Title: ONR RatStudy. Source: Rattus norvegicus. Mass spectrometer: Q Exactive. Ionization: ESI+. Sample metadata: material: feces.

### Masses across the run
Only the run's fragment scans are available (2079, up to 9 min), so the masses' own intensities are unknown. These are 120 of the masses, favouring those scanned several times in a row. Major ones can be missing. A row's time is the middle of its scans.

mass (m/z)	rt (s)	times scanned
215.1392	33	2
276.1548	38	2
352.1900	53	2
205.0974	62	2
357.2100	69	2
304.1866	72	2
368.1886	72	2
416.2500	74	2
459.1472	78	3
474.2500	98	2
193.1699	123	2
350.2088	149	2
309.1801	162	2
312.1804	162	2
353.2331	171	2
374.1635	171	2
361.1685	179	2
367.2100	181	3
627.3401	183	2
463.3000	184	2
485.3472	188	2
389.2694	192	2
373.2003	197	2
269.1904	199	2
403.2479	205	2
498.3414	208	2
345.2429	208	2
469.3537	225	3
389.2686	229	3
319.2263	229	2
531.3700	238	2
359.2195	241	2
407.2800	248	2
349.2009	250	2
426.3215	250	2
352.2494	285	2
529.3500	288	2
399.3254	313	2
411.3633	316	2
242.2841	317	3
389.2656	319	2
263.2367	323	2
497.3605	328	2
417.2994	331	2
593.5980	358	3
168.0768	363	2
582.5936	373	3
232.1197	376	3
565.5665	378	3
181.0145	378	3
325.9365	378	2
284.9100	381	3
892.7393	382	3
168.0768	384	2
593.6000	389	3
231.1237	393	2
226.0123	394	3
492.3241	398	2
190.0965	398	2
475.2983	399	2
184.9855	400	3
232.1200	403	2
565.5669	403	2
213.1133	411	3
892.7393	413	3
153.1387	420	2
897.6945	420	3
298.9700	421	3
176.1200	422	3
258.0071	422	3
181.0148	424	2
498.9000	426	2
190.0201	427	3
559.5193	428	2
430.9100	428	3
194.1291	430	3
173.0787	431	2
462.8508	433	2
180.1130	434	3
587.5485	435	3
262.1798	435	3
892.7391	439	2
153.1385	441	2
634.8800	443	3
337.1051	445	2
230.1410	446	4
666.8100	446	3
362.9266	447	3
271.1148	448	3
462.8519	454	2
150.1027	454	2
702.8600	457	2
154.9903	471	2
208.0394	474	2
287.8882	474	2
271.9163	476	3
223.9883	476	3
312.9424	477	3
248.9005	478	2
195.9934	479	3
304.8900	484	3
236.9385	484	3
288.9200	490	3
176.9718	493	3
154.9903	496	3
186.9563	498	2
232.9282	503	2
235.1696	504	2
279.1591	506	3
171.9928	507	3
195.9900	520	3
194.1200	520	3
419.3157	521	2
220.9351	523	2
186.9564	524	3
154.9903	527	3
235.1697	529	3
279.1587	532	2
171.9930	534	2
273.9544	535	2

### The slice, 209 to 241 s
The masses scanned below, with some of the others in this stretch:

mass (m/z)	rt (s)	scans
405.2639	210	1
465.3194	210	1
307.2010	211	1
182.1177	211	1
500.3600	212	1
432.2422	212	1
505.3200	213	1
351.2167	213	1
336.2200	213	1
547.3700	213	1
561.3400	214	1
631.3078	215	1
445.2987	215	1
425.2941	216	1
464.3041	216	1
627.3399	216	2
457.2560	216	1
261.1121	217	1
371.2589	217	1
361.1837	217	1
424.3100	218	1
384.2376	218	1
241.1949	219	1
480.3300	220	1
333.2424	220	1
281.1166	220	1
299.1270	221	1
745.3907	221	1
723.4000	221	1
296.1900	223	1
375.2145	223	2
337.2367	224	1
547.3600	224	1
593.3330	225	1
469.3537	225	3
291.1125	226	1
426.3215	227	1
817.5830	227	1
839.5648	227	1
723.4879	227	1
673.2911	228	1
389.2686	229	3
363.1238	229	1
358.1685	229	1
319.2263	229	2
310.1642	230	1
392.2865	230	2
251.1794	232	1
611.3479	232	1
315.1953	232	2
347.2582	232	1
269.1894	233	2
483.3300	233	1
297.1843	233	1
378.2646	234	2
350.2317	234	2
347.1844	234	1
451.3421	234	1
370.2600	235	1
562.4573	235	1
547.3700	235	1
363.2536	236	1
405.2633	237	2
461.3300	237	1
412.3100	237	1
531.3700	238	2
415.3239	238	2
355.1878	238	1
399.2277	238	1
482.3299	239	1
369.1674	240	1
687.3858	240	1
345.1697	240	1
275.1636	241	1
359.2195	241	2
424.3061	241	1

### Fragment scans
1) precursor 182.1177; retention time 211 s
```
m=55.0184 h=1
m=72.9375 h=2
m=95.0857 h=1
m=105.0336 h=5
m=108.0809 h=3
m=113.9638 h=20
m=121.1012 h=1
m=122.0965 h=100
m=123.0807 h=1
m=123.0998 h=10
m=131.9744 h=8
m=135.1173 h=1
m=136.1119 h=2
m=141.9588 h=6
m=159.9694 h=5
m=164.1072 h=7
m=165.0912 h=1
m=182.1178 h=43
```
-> C10H16NO2+; most likely C10H15NO2 as [M+H]+. No structure assigned.
Ranked candidates for C10H15NO2 [M+H]+: 3-(2,4,5-trimethyl-1H-pyrrol-3-yl)propanoic acid, Cc1[nH]c(C)c(CCC(=O)O)c1C: 0.13; 3-(3,4,5-trimethyl-1H-pyrrol-2-yl)propanoic acid, Cc1[nH]c(CCC(=O)O)c(C)c1C: 0.06; something else: 0.81
Peak formulas, by exact mass: 105.0336: C7H5O+; 122.0965: C8H12N+ (loss of C2H4O2); 164.1072: C10H14NO+ (loss of H2O); 182.1178: precursor

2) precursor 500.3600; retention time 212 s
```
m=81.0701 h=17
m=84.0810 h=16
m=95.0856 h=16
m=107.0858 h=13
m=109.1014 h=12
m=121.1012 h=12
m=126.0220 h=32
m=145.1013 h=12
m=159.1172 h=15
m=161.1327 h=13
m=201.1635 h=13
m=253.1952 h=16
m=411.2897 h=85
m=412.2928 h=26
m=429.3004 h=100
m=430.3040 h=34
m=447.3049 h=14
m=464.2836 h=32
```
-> C27H50NO7+; most likely C27H46O7 as [M+NH4]+. No structure assigned.
Peak formulas, by exact mass: 81.0701: C6H9+; 95.0856: C7H11+; 107.0858: C8H11+; 109.1014: C8H13+; 121.1012: C9H13+; 145.1013: C11H13+; 159.1172: C12H15+; 161.1327: C12H17+; 201.1635: C15H21+; 253.1952: C19H25+; 411.2897: C27H39O3+; 429.3004: C27H41O4+

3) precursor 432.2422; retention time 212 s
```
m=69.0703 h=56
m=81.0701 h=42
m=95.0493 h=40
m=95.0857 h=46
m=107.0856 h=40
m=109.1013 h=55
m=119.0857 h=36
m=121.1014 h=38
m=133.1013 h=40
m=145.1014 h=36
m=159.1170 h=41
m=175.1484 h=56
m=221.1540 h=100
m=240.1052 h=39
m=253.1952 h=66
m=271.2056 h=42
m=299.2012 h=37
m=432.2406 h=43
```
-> Best ion formula, uncertain: C21H38NO6S+.
Peak formulas, by exact mass: 69.0703: C5H9+; 81.0701: C6H9+; 95.0493: C6H7O+; 95.0857: C7H11+; 107.0856: C8H11+; 109.1013: C8H13+; 119.0857: C9H11+; 121.1014: C9H13+; 133.1013: C10H13+; 145.1014: C11H13+; 159.1170: C12H15+; 175.1484: C13H19+; 221.1540: C14H21O2+; 240.1052: C12H18NO2S+ (loss of C9H20O4); 253.1952: C19H25+; 271.2056: C19H27O+; 299.2012: C20H27O2+; 432.2406: precursor

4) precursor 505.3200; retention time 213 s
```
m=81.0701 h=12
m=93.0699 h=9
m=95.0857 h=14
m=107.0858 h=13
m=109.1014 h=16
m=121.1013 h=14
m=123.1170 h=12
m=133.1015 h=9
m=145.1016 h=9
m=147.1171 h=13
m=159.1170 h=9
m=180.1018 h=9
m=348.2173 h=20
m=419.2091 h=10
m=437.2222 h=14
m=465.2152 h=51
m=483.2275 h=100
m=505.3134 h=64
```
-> Low-mass fragments fit 159.1170 C12H15+, 147.1171 C11H15+, 145.1016 C11H13+, 133.1015 C10H13+, 123.1170 C9H15+, 121.1013 C9H13+, 109.1014 C8H13+, 107.0858 C8H11+, 95.0857 C7H11+, 93.0699 C7H9+, 81.0701 C6H9+. No formula scored well. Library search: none.

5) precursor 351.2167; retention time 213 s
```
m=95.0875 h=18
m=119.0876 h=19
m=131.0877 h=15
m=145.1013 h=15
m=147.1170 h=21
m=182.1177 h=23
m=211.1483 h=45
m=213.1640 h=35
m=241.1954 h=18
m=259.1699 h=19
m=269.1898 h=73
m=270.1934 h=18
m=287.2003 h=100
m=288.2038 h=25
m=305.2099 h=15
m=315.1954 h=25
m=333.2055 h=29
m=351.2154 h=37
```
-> C20H31O5+; most likely C20H30O5 as [M+H]+. No structure assigned.
Peak formulas, by exact mass: 145.1013: C11H13+; 147.1170: C11H15+; 213.1640: C16H21+ (loss of C4H10O5); 241.1954: C18H25+ (loss of C2H6O5); 259.1699: C17H23O2+ (loss of C3H8O3); 269.1898: C19H25O+; 287.2003: C19H27O2+ (loss of CH2O2 + H2O); 305.2099: C19H29O3+ (loss of CH2O2); 315.1954: C20H27O3+ (loss of 2 H2O); 333.2055: C20H29O4+ (loss of H2O); 351.2154: precursor

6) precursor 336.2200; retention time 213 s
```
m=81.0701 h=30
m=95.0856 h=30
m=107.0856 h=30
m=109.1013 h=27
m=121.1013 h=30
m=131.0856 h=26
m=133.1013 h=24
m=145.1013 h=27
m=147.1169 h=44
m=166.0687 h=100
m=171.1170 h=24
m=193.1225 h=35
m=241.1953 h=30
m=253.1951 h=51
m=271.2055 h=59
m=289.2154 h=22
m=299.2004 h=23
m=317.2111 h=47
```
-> Low-mass fragments fit 171.1170 C13H15+, 147.1169 C11H15+, 145.1013 C11H13+, 133.1013 C10H13+, 131.0856 C10H11+, 121.1013 C9H13+, 109.1013 C8H13+, 107.0856 C8H11+, 95.0856 C7H11+, 81.0701 C6H9+. No formula scored well. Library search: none.

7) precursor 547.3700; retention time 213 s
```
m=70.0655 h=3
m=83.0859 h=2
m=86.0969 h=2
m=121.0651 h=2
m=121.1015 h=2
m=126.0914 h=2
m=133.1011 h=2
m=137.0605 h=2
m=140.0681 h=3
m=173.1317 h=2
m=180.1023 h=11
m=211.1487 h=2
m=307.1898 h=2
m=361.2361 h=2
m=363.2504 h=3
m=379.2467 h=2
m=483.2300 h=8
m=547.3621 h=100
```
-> Low-mass fragments fit 133.1011 C10H13+, 121.1015 C9H13+, 86.0969 C5H12N+, 83.0859 C6H11+, 70.0655 C4H8N+. No formula scored well. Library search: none.

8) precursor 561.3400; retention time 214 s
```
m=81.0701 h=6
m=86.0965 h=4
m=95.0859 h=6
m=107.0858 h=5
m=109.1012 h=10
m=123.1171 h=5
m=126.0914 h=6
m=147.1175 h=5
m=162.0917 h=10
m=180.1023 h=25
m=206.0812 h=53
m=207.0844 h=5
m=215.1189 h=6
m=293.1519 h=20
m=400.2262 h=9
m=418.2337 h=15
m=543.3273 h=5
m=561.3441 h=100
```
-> Best ion formula, uncertain: C32H49O8+. This scan alone may not settle the call.

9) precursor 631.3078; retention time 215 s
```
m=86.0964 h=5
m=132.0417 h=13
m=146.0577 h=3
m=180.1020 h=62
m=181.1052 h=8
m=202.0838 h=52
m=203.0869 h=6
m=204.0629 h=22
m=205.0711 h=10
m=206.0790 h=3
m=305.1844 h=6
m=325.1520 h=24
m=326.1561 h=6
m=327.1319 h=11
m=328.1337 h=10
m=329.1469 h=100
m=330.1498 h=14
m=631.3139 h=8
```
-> Best ion formula, uncertain: C33H44N4NaO7+.
Ranked candidates for C33H44N4O7 [M+Na]+: CCC1=C(C)C(Cc2[nH]c(Cc3[nH]c(CC4NC(=O)C(C)=C4CCO)c(C)c3CCC(=O)O)c(CCC(=O)O)c2C)NC1=O: 0.25; something else: 0.75
Peak formulas, by exact mass: 86.0964: C5H12N+; 132.0417: C6H7NNaO+; 180.1020: C10H14NO2+; 202.0838: C10H13NNaO2+; 328.1337: C22H18NO2+; 631.3139: precursor

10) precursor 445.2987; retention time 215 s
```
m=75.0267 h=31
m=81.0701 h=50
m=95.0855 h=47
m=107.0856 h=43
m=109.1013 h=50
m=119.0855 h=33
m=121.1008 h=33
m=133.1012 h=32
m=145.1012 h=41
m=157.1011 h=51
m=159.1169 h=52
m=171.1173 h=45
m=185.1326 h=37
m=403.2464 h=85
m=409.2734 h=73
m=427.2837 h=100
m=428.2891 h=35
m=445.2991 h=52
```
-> Low-mass fragments fit 171.1173 C13H15+, 159.1169 C12H15+, 157.1011 C12H13+, 145.1012 C11H13+, 133.1012 C10H13+, 121.1008 C9H13+, 119.0855 C9H11+, 109.1013 C8H13+, 107.0856 C8H11+, 95.0855 C7H11+, 81.0701 C6H9+. No formula scored well. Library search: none.

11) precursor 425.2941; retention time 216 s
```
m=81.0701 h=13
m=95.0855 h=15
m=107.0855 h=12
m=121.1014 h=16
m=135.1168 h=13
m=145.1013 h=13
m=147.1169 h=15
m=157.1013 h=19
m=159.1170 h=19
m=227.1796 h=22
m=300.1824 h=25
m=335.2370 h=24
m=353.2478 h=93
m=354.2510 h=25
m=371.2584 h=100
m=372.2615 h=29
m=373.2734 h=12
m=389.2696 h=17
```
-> Low-mass fragments fit 159.1170 C12H15+, 157.1013 C12H13+, 147.1169 C11H15+, 145.1013 C11H13+, 135.1168 C10H15+, 121.1014 C9H13+, 107.0855 C8H11+, 95.0855 C7H11+, 81.0701 C6H9+. No formula scored well. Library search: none.

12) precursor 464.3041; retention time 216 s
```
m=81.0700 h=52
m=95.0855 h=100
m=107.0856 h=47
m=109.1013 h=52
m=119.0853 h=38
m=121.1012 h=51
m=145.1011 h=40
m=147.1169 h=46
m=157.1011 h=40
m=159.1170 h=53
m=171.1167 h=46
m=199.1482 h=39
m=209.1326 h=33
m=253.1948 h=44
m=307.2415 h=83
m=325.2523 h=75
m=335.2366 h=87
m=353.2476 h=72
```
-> C26H42NO6+; most likely C26H41NO6 as [M+H]+. No structure assigned. Class: Steroids and steroid derivatives.
Ranked candidates for C26H41NO6 [M+H]+: CC(=CCC(=O)NCC(=O)O)C1CCC2C3C(O)C(O)C4CC(O)CCC4(C)C3CCC12C (in silico): 0.11; something else: 0.89
Peak formulas, by exact mass: 81.0700: C6H9+; 95.0855: C7H11+; 107.0856: C8H11+; 109.1013: C8H13+; 119.0853: C9H11+; 121.1012: C9H13+; 145.1011: C11H13+; 147.1169: C11H15+; 157.1011: C12H13+; 159.1170: C12H15+; 171.1167: C13H15+; 199.1482: C15H19+; 209.1326: C16H17+; 253.1948: C19H25+; 307.2415: C23H31+; 325.2523: C23H33O+ (loss of C3H9NO5); 335.2366: C24H31O+; 353.2476: C24H33O2+

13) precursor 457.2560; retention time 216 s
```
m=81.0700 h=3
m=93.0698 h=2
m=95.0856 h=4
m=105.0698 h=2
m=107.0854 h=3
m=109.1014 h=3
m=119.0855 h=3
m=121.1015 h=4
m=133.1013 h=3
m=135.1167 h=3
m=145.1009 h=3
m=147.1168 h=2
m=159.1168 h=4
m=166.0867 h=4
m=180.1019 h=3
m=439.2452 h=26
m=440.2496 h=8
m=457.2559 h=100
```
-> C25H38NaO6+; most likely C25H38O6 as [M+Na]+. No structure assigned. Class: Prenol lipids.
Peak formulas, by exact mass: 81.0700: C6H9+; 93.0698: C7H9+; 95.0856: C7H11+; 105.0698: C8H9+; 107.0854: C8H11+; 109.1014: C8H13+; 119.0855: C9H11+; 121.1015: C9H13+; 133.1013: C10H13+; 135.1167: C10H15+; 145.1009: C11H13+; 147.1168: C11H15+; 159.1168: C12H15+; 439.2452: C25H36NaO5+ (loss of H2O); 457.2559: precursor

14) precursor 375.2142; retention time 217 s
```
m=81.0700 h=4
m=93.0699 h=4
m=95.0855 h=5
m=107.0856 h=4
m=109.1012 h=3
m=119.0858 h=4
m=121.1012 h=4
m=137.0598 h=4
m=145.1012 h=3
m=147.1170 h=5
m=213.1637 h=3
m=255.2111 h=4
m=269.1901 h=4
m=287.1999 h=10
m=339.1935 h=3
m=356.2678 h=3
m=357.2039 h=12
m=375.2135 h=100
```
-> C20H32NaO5+; most likely C20H32O5 as [M+Na]+. No structure assigned.
Peak formulas, by exact mass: 81.0700: C6H9+; 93.0699: C7H9+; 95.0855: C7H11+; 107.0856: C8H11+; 109.1012: C8H13+; 119.0858: C9H11+; 121.1012: C9H13+; 137.0598: C8H9O2+; 145.1012: C11H13+; 147.1170: C11H15+; 213.1637: C16H21+; 255.2111: C19H27+; 269.1901: C19H25O+; 357.2039: C20H30NaO4+ (loss of H2O); 375.2135: precursor

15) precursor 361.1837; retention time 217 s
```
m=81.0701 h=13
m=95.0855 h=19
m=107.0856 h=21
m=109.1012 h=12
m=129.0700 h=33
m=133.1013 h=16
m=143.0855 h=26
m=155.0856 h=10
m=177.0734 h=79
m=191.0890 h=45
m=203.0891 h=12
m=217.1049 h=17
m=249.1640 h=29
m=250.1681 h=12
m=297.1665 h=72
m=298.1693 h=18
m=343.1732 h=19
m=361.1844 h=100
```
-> Neutral losses: H2O to 343.1732, CH2O2 + H2O to 297.1665. Formula candidates: C21H29O3S+ 0.76. If C21H29O3S+: fragments: 343.1732 C21H27O2S+, 297.1665 C20H25S+, 249.1640 C19H21+, 217.1049 C14H17S+, 203.0891 C13H15S+, 191.0890 C12H15S+, 177.0734 C11H13S+, 155.0856 C12H11+, 143.0855 C11H11+, 133.1013 C10H13+, 129.0700 C10H9+, 109.1012 C8H13+, 107.0856 C8H11+, 95.0855 C7H11+, 81.0701 C6H9+. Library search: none.

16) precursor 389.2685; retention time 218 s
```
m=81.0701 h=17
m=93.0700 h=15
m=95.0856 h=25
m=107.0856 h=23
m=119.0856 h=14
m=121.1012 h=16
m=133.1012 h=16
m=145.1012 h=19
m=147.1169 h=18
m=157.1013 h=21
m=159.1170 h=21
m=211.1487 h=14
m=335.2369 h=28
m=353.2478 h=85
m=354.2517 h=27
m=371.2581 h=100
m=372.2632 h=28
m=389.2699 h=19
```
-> The ion is C24H37O4+. This scan alone may not settle the call.
Peak formulas, by exact mass: 81.0701: C6H9+; 93.0700: C7H9+; 95.0856: C7H11+; 107.0856: C8H11+; 119.0856: C9H11+; 121.1012: C9H13+; 133.1012: C10H13+; 145.1012: C11H13+; 147.1169: C11H15+; 157.1013: C12H13+; 159.1170: C12H15+; 211.1487: C16H19+ (loss of C8H18O4); 335.2369: C24H31O+ (loss of 3 H2O); 353.2478: C24H33O2+ (loss of 2 H2O); 371.2581: C24H35O3+ (loss of H2O); 389.2699: precursor

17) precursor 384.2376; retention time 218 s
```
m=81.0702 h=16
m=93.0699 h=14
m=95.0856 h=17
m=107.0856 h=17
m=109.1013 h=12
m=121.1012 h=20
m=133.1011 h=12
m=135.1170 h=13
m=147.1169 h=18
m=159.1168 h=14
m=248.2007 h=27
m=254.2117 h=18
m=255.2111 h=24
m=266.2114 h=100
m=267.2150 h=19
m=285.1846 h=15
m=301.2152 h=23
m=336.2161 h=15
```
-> Best ion formula, uncertain: C20H34NO6+.
Peak formulas, by exact mass: 81.0702: C6H9+; 93.0699: C7H9+; 95.0856: C7H11+; 107.0856: C8H11+; 109.1013: C8H13+; 121.1012: C9H13+; 133.1011: C10H13+; 135.1170: C10H15+; 147.1169: C11H15+; 159.1168: C12H15+; 248.2007: C16H26NO+ (loss of C4H8O5); 254.2117: C15H28NO2+ (loss of C5H6O4); 255.2111: C19H27+; 266.2114: C16H28NO2+ (loss of C4H6O4); 285.1846: C19H25O2+; 336.2161: C19H30NO4+ (loss of CH4O2)

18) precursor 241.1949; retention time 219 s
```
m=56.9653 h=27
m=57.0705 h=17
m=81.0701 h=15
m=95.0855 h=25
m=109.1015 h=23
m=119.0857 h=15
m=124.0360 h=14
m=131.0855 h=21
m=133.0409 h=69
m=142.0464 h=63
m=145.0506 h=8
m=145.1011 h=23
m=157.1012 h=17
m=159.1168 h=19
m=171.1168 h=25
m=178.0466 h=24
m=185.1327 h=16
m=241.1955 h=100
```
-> The ion is C18H25+. Possibly formed in the source.
Peak formulas, by exact mass: 57.0705: C4H9+ (loss of C14H16); 81.0701: C6H9+ (loss of C12H16); 95.0855: C7H11+ (loss of C11H14); 109.1015: C8H13+ (loss of C10H12); 119.0857: C9H11+ (loss of C9H14); 131.0855: C10H11+ (loss of C8H14); 145.1011: C11H13+ (loss of C7H12); 157.1012: C12H13+ (loss of C6H12); 159.1168: C12H15+ (loss of C6H10); 171.1168: C13H15+ (loss of C5H10); 185.1327: C14H17+ (loss of C4H8); 241.1955: precursor

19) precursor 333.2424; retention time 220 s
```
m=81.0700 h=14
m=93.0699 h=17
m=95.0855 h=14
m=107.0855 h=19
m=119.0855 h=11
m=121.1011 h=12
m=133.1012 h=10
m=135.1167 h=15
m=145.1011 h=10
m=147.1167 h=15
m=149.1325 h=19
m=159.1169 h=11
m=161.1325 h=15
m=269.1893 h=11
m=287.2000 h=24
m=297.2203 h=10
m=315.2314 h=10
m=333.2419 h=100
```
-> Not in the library, but it fragments like FA 20:5 ethyl ester offset by +1.9793 = +O -CH2. Ion C21H33O3+, neutral C21H32O3. Treat the relationship as a lead only.
Peak formulas, by exact mass: 81.0700: C6H9+; 93.0699: C7H9+; 95.0855: C7H11+; 107.0855: C8H11+; 119.0855: C9H11+; 121.1011: C9H13+; 133.1012: C10H13+; 135.1167: C10H15+ (loss of C11H18O3); 145.1011: C11H13+ (loss of C10H20O3); 147.1167: C11H15+ (loss of C10H18O3); 149.1325: C11H17+ (loss of C10H16O3); 159.1169: C12H15+ (loss of C9H18O3); 161.1325: C12H17+ (loss of C9H16O3); 269.1893: C19H25O+; 287.2000: C19H27O2+ (loss of C2H6O); 333.2419: precursor

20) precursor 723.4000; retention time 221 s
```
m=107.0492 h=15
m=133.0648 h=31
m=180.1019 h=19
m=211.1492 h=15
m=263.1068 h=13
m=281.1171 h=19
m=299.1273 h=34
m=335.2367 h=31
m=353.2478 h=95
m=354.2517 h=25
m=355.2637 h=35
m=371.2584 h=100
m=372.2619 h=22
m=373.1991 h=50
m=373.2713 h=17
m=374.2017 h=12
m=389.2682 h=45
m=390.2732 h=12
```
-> No formula scored well. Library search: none.

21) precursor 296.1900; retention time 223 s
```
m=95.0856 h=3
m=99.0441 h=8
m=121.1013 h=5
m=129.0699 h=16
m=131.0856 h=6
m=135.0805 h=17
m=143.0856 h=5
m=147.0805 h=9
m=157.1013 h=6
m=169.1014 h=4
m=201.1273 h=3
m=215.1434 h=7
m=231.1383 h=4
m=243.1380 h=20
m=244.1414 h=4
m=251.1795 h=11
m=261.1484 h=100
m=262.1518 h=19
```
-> Low-mass fragments fit 131.0856 C10H11+, 121.1013 C9H13+. No formula scored well. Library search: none.

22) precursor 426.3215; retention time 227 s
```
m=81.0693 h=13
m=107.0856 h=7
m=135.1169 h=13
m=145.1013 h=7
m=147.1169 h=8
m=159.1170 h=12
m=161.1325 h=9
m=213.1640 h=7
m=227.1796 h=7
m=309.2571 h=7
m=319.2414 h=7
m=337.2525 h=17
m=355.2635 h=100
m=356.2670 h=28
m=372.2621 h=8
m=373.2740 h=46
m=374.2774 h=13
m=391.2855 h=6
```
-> Level 2: cholic acid | C24H40O5 | [M+NH4]+ | CC(CCC(=O)O)C1CCC2C3C(O)CC4CC(O)CCC4(C)C3CC(O)C12C.
Peak formulas, by exact mass: 81.0693: C6H9+; 107.0856: C8H11+; 135.1169: C10H15+; 145.1013: C11H13+; 147.1169: C11H15+; 159.1170: C12H15+; 161.1325: C12H17+; 213.1640: C16H21+; 227.1796: C17H23+; 337.2525: C24H33O+; 355.2635: C24H35O2+; 373.2740: C24H37O3+ (loss of 2 H2O + NH3); 391.2855: C24H39O4+ (loss of H2O + NH3)

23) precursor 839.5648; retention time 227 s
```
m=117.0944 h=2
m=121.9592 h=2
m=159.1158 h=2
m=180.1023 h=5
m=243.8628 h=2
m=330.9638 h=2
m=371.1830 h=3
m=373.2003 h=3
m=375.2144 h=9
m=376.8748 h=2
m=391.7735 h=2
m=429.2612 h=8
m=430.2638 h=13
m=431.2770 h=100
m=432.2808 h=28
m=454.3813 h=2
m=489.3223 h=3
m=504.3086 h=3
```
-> Comes out with scan 22, and the two masses fit one molecule, C24H40O5, as [M+NH4]+ there and [2M+Na]+ here. The ion is then C48H80NaO10+.
Peak formulas, by exact mass: 375.2144: C20H32NaO5+

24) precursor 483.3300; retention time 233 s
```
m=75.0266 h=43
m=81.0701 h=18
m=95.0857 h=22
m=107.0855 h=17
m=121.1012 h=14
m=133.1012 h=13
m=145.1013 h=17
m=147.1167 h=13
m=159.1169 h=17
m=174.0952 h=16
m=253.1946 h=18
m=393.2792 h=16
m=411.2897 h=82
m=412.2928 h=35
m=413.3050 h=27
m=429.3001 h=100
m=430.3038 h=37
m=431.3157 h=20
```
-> C27H47O7+; most likely C27H46O7 as [M+H]+. No structure assigned.
Peak formulas, by exact mass: 81.0701: C6H9+; 95.0857: C7H11+; 107.0855: C8H11+; 121.1012: C9H13+; 133.1012: C10H13+; 145.1013: C11H13+; 147.1167: C11H15+; 159.1169: C12H15+; 253.1946: C19H25+; 393.2792: C27H37O2+; 411.2897: C27H39O3+; 429.3001: C27H41O4+ (loss of 3 H2O)

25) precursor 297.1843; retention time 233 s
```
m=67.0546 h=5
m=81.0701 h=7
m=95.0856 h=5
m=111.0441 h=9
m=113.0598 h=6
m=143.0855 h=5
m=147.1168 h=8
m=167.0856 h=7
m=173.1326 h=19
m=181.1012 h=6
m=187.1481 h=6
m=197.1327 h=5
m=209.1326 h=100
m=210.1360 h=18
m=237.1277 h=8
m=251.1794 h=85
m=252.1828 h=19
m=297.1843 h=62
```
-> The ion is C20H25O2+.
Peak formulas, by exact mass: 67.0546: C5H7+; 81.0701: C6H9+; 95.0856: C7H11+; 111.0441: C6H7O2+ (loss of C14H18); 113.0598: C6H9O2+ (loss of C14H16); 143.0855: C11H11+ (loss of C9H14O2); 147.1168: C11H15+ (loss of C9H10O2); 167.0856: C13H11+ (loss of C7H14O2); 173.1326: C13H17+ (loss of C7H8O2); 181.1012: C14H13+ (loss of C6H12O2); 187.1481: C14H19+ (loss of C6H6O2); 197.1327: C15H17+ (loss of C5H8O2); 209.1326: C16H17+ (loss of C4H8O2); 237.1277: C17H17O+ (loss of C3H8O); 251.1794: C19H23+ (loss of CH2O2); 297.1843: precursor

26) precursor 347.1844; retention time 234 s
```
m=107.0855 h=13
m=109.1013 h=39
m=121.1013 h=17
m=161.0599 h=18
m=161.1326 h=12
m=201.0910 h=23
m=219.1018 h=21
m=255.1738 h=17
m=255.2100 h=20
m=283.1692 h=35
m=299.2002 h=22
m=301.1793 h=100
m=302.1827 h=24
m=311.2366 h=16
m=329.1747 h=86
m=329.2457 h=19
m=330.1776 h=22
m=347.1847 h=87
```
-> The ion is C20H27O5+.
Peak formulas, by exact mass: 107.0855: C8H11+; 109.1013: C8H13+; 121.1013: C9H13+; 161.0599: C10H9O2+ (loss of C10H18O3); 161.1326: C12H17+ (loss of C8H10O5); 201.0910: C13H13O2+ (loss of C7H14O3); 219.1018: C13H15O3+ (loss of C7H12O2); 255.1738: C18H23O+ (loss of C2H4O4); 283.1692: C19H23O2+ (loss of CH2O2 + H2O); 301.1793: C19H25O3+ (loss of CH2O2); 329.1747: C20H25O4+ (loss of H2O); 347.1847: precursor

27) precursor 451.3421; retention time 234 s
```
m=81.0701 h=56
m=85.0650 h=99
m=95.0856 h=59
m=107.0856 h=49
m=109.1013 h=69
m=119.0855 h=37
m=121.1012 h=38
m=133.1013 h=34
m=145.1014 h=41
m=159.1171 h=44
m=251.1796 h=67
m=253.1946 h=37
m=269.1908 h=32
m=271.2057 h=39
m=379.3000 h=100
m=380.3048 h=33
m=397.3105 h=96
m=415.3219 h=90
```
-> C27H47O5+; most likely C27H46O5 as [M+H]+. No structure assigned. Class: Steroids and steroid derivatives.
Peak formulas, by exact mass: 81.0701: C6H9+; 85.0650: C5H9O+; 95.0856: C7H11+; 107.0856: C8H11+; 109.1013: C8H13+; 119.0855: C9H11+; 121.1012: C9H13+; 133.1013: C10H13+; 145.1014: C11H13+; 159.1171: C12H15+; 379.3000: C27H39O+; 397.3105: C27H41O2+ (loss of 3 H2O); 415.3219: C27H43O3+ (loss of 2 H2O)

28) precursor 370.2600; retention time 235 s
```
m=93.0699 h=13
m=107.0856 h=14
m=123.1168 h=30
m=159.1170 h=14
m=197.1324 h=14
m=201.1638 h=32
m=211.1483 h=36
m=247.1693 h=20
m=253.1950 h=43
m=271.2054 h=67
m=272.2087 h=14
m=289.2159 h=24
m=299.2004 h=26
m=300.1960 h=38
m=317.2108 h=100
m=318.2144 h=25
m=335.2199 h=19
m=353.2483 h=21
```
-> The ion is C20H36NO5+.
Peak formulas, by exact mass: 93.0699: C7H9+; 107.0856: C8H11+; 123.1168: C9H15+; 159.1170: C12H15+; 197.1324: C15H17+; 201.1638: C15H21+; 253.1950: C19H25+; 271.2054: C19H27O+; 289.2159: C19H29O2+; 299.2004: C20H27O2+; 300.1960: C19H26NO2+; 317.2108: C20H29O3+ (loss of 2 H2O + NH3); 335.2199: C20H31O4+ (loss of H2O + NH3)

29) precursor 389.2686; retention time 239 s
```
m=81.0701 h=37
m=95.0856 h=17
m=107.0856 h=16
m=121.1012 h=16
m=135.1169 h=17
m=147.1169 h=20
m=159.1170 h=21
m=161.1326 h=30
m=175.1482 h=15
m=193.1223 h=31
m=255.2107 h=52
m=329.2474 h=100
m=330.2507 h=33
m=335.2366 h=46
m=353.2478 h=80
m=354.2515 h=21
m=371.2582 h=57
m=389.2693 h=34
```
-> The ion is C24H37O4+. Class: Steroids and steroid derivatives.
Peak formulas, by exact mass: 81.0701: C6H9+; 95.0856: C7H11+; 107.0856: C8H11+; 121.1012: C9H13+; 135.1169: C10H15+; 147.1169: C11H15+; 159.1170: C12H15+; 161.1326: C12H17+; 175.1482: C13H19+; 193.1223: C12H17O2+ (loss of C12H20O2); 255.2107: C19H27+ (loss of C5H10O4); 329.2474: C22H33O2+ (loss of C2H4O2); 335.2366: C24H31O+ (loss of 3 H2O); 353.2478: C24H33O2+ (loss of 2 H2O); 371.2582: C24H35O3+ (loss of H2O); 389.2693: precursor

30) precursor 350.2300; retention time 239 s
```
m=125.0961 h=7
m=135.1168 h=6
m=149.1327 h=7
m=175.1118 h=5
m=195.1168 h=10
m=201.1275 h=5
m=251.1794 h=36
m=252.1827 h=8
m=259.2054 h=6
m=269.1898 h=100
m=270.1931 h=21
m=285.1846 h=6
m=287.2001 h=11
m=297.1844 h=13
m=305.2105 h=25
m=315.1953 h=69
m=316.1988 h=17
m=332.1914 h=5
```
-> Tentatively CC(C)(O)c1ccc2c(c1)C(O)CC1C(C)(C(=O)O)CCCC21C or a related isomer (C20H28O4, [M+NH4]+).
Ranked candidates for C20H28O4 [M+NH4]+: CC(C)(O)c1ccc2c(c1)C(O)CC1C(C)(C(=O)O)CCCC21C: 0.28; CC(CO)c1ccc2c(c1)C(O)CC1C(C)(C(=O)O)CCCC21C: 0.12; 1beta,7beta-Dihydroxydehydroabietic acid, CC(C)c1ccc2c(c1)C(O)CC1C(C)(C(=O)O)CCC(O)C21C: 0.05; CC(C)(O)c1ccc2c(c1)CCC1C(C)(C(=O)O)CCC(O)C21C: 0.03; CC(O)(CO)c1ccc2c(c1)CCC1C(C)(C(=O)O)CCCC21C: 0.03; something else: 0.49
Peak formulas, by exact mass: 125.0961: C8H13O+; 135.1168: C10H15+; 149.1327: C11H17+; 175.1118: C12H15O+ (loss of C8H17NO3); 201.1275: C14H17O+ (loss of C6H15NO3); 251.1794: C19H23+; 259.2054: C18H27O+ (loss of C2H5NO3); 269.1898: C19H25O+; 285.1846: C19H25O2+; 287.2001: C19H27O2+ (loss of CH5NO2); 297.1844: C20H25O2+ (loss of 2 H2O + NH3); 305.2105: C19H29O3+ (loss of CH3NO); 315.1953: C20H27O3+ (loss of H2O + NH3)

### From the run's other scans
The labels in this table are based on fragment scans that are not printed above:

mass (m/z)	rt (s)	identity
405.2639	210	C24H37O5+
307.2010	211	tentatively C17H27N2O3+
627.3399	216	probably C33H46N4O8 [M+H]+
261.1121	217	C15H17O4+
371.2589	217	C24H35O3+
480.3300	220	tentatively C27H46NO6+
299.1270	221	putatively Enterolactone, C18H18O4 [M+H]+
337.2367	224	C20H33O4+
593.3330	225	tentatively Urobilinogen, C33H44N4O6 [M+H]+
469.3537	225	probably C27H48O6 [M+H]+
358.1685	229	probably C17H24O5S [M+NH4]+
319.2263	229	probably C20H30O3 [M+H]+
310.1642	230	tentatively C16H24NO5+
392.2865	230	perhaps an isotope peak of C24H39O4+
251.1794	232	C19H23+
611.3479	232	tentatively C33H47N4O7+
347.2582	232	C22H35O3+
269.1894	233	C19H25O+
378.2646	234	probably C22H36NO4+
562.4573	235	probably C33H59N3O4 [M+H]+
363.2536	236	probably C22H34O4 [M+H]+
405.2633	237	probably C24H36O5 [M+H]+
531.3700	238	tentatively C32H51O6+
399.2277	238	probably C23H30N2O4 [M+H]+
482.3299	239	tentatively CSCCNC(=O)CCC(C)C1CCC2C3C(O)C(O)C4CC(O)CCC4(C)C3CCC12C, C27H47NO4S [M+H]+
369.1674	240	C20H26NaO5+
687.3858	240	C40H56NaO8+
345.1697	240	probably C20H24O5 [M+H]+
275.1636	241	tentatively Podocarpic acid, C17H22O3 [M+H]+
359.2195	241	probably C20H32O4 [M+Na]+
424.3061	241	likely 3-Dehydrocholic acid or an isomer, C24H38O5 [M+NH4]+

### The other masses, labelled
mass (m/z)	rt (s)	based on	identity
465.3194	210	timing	probably [M+H-H2O]+ of the molecule that gives 500.3600 (C27H46O7)
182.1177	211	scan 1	probably C10H15NO2 [M+H]+
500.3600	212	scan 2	probably C27H46O7 [M+NH4]+
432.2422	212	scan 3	tentatively C21H38NO6S+
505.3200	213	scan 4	unknown
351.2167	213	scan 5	probably C20H30O5 [M+H]+
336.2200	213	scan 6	unknown
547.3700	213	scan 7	unknown
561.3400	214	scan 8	tentatively C32H49O8+
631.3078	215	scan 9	tentatively C33H44N4NaO7+
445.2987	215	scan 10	unknown
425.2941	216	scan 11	unknown
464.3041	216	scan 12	probably C26H41NO6 [M+H]+
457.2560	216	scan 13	probably C25H38O6 [M+Na]+
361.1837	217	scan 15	unknown
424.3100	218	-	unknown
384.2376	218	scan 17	tentatively C20H34NO6+
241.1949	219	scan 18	probably C18H25+
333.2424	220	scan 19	C21H33O3+
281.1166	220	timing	probably [M+H-H2O]+ of the molecule that gives 299.1270 (putatively Enterolactone)
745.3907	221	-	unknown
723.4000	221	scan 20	unknown
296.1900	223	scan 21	unknown
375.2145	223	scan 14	probably C20H32O5 [M+Na]+
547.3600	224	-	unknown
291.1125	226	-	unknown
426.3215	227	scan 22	putatively cholic acid, C24H40O5 [M+NH4]+
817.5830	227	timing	probably [2M+H]+ of the molecule that gives 426.3215 (putatively cholic acid)
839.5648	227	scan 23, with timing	probably [2M+Na]+ of the molecule that gives 426.3215 (putatively cholic acid)
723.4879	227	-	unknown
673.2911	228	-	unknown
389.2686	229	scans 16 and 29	probably C24H37O4+
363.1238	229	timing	probably [M+Na]+ of the molecule that gives 358.1685 (C17H24O5S)
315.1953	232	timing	probably [M+H-H2O]+ of the molecule that gives 350.2317 (C20H28O4)
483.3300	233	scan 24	probably C27H46O7 [M+H]+
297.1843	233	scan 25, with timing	probably [M+H-2H2O]+ of the molecule that gives 350.2317 (C20H28O4)
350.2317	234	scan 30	tentatively CC(C)(O)c1ccc2c(c1)C(O)CC1C(C)(C(=O)O)CCCC21C or an isomer, C20H28O4 [M+NH4]+
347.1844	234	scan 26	C20H27O5+
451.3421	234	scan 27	probably C27H46O5 [M+H]+
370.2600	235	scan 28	C20H36NO5+
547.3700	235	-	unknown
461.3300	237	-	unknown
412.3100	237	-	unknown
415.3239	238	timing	probably [M+H-2H2O]+ of the molecule that gives 451.3421 (C27H46O5)
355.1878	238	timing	probably [M+Na]+ of the molecule that gives 350.2317 (C20H28O4)

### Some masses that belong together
- At 212 s, 2 masses probably come from one molecule, C27H46O7: 500.3600 [M+NH4]+ and 465.3194 [M+H-H2O]+.
- At 221 s, 2 masses probably come from one molecule, putatively Enterolactone (C18H18O4): 299.1270 [M+H]+ and 281.1166 [M+H-H2O]+.
- At 227 s, 3 masses probably come from one molecule, putatively cholic acid (C24H40O5): 426.3215 [M+NH4]+, 817.5830 [2M+H]+ and 839.5648 [2M+Na]+.
- At 229 s, 2 masses probably come from one molecule, C17H24O5S: 358.1685 [M+NH4]+ and 363.1238 [M+Na]+.
- At 234 s, 4 masses probably come from one molecule, tentatively CC(C)(O)c1ccc2c(c1)C(O)CC1C(C)(C(=O)O)CCCC21C or an isomer (C20H28O4): 350.2317 [M+NH4]+, 355.1878 [M+Na]+, 315.1953 [M+H-H2O]+ and 297.1843 [M+H-2H2O]+.
- At 234 s, 2 masses probably come from one molecule, C27H46O5: 451.3421 [M+H]+ and 415.3239 [M+H-2H2O]+.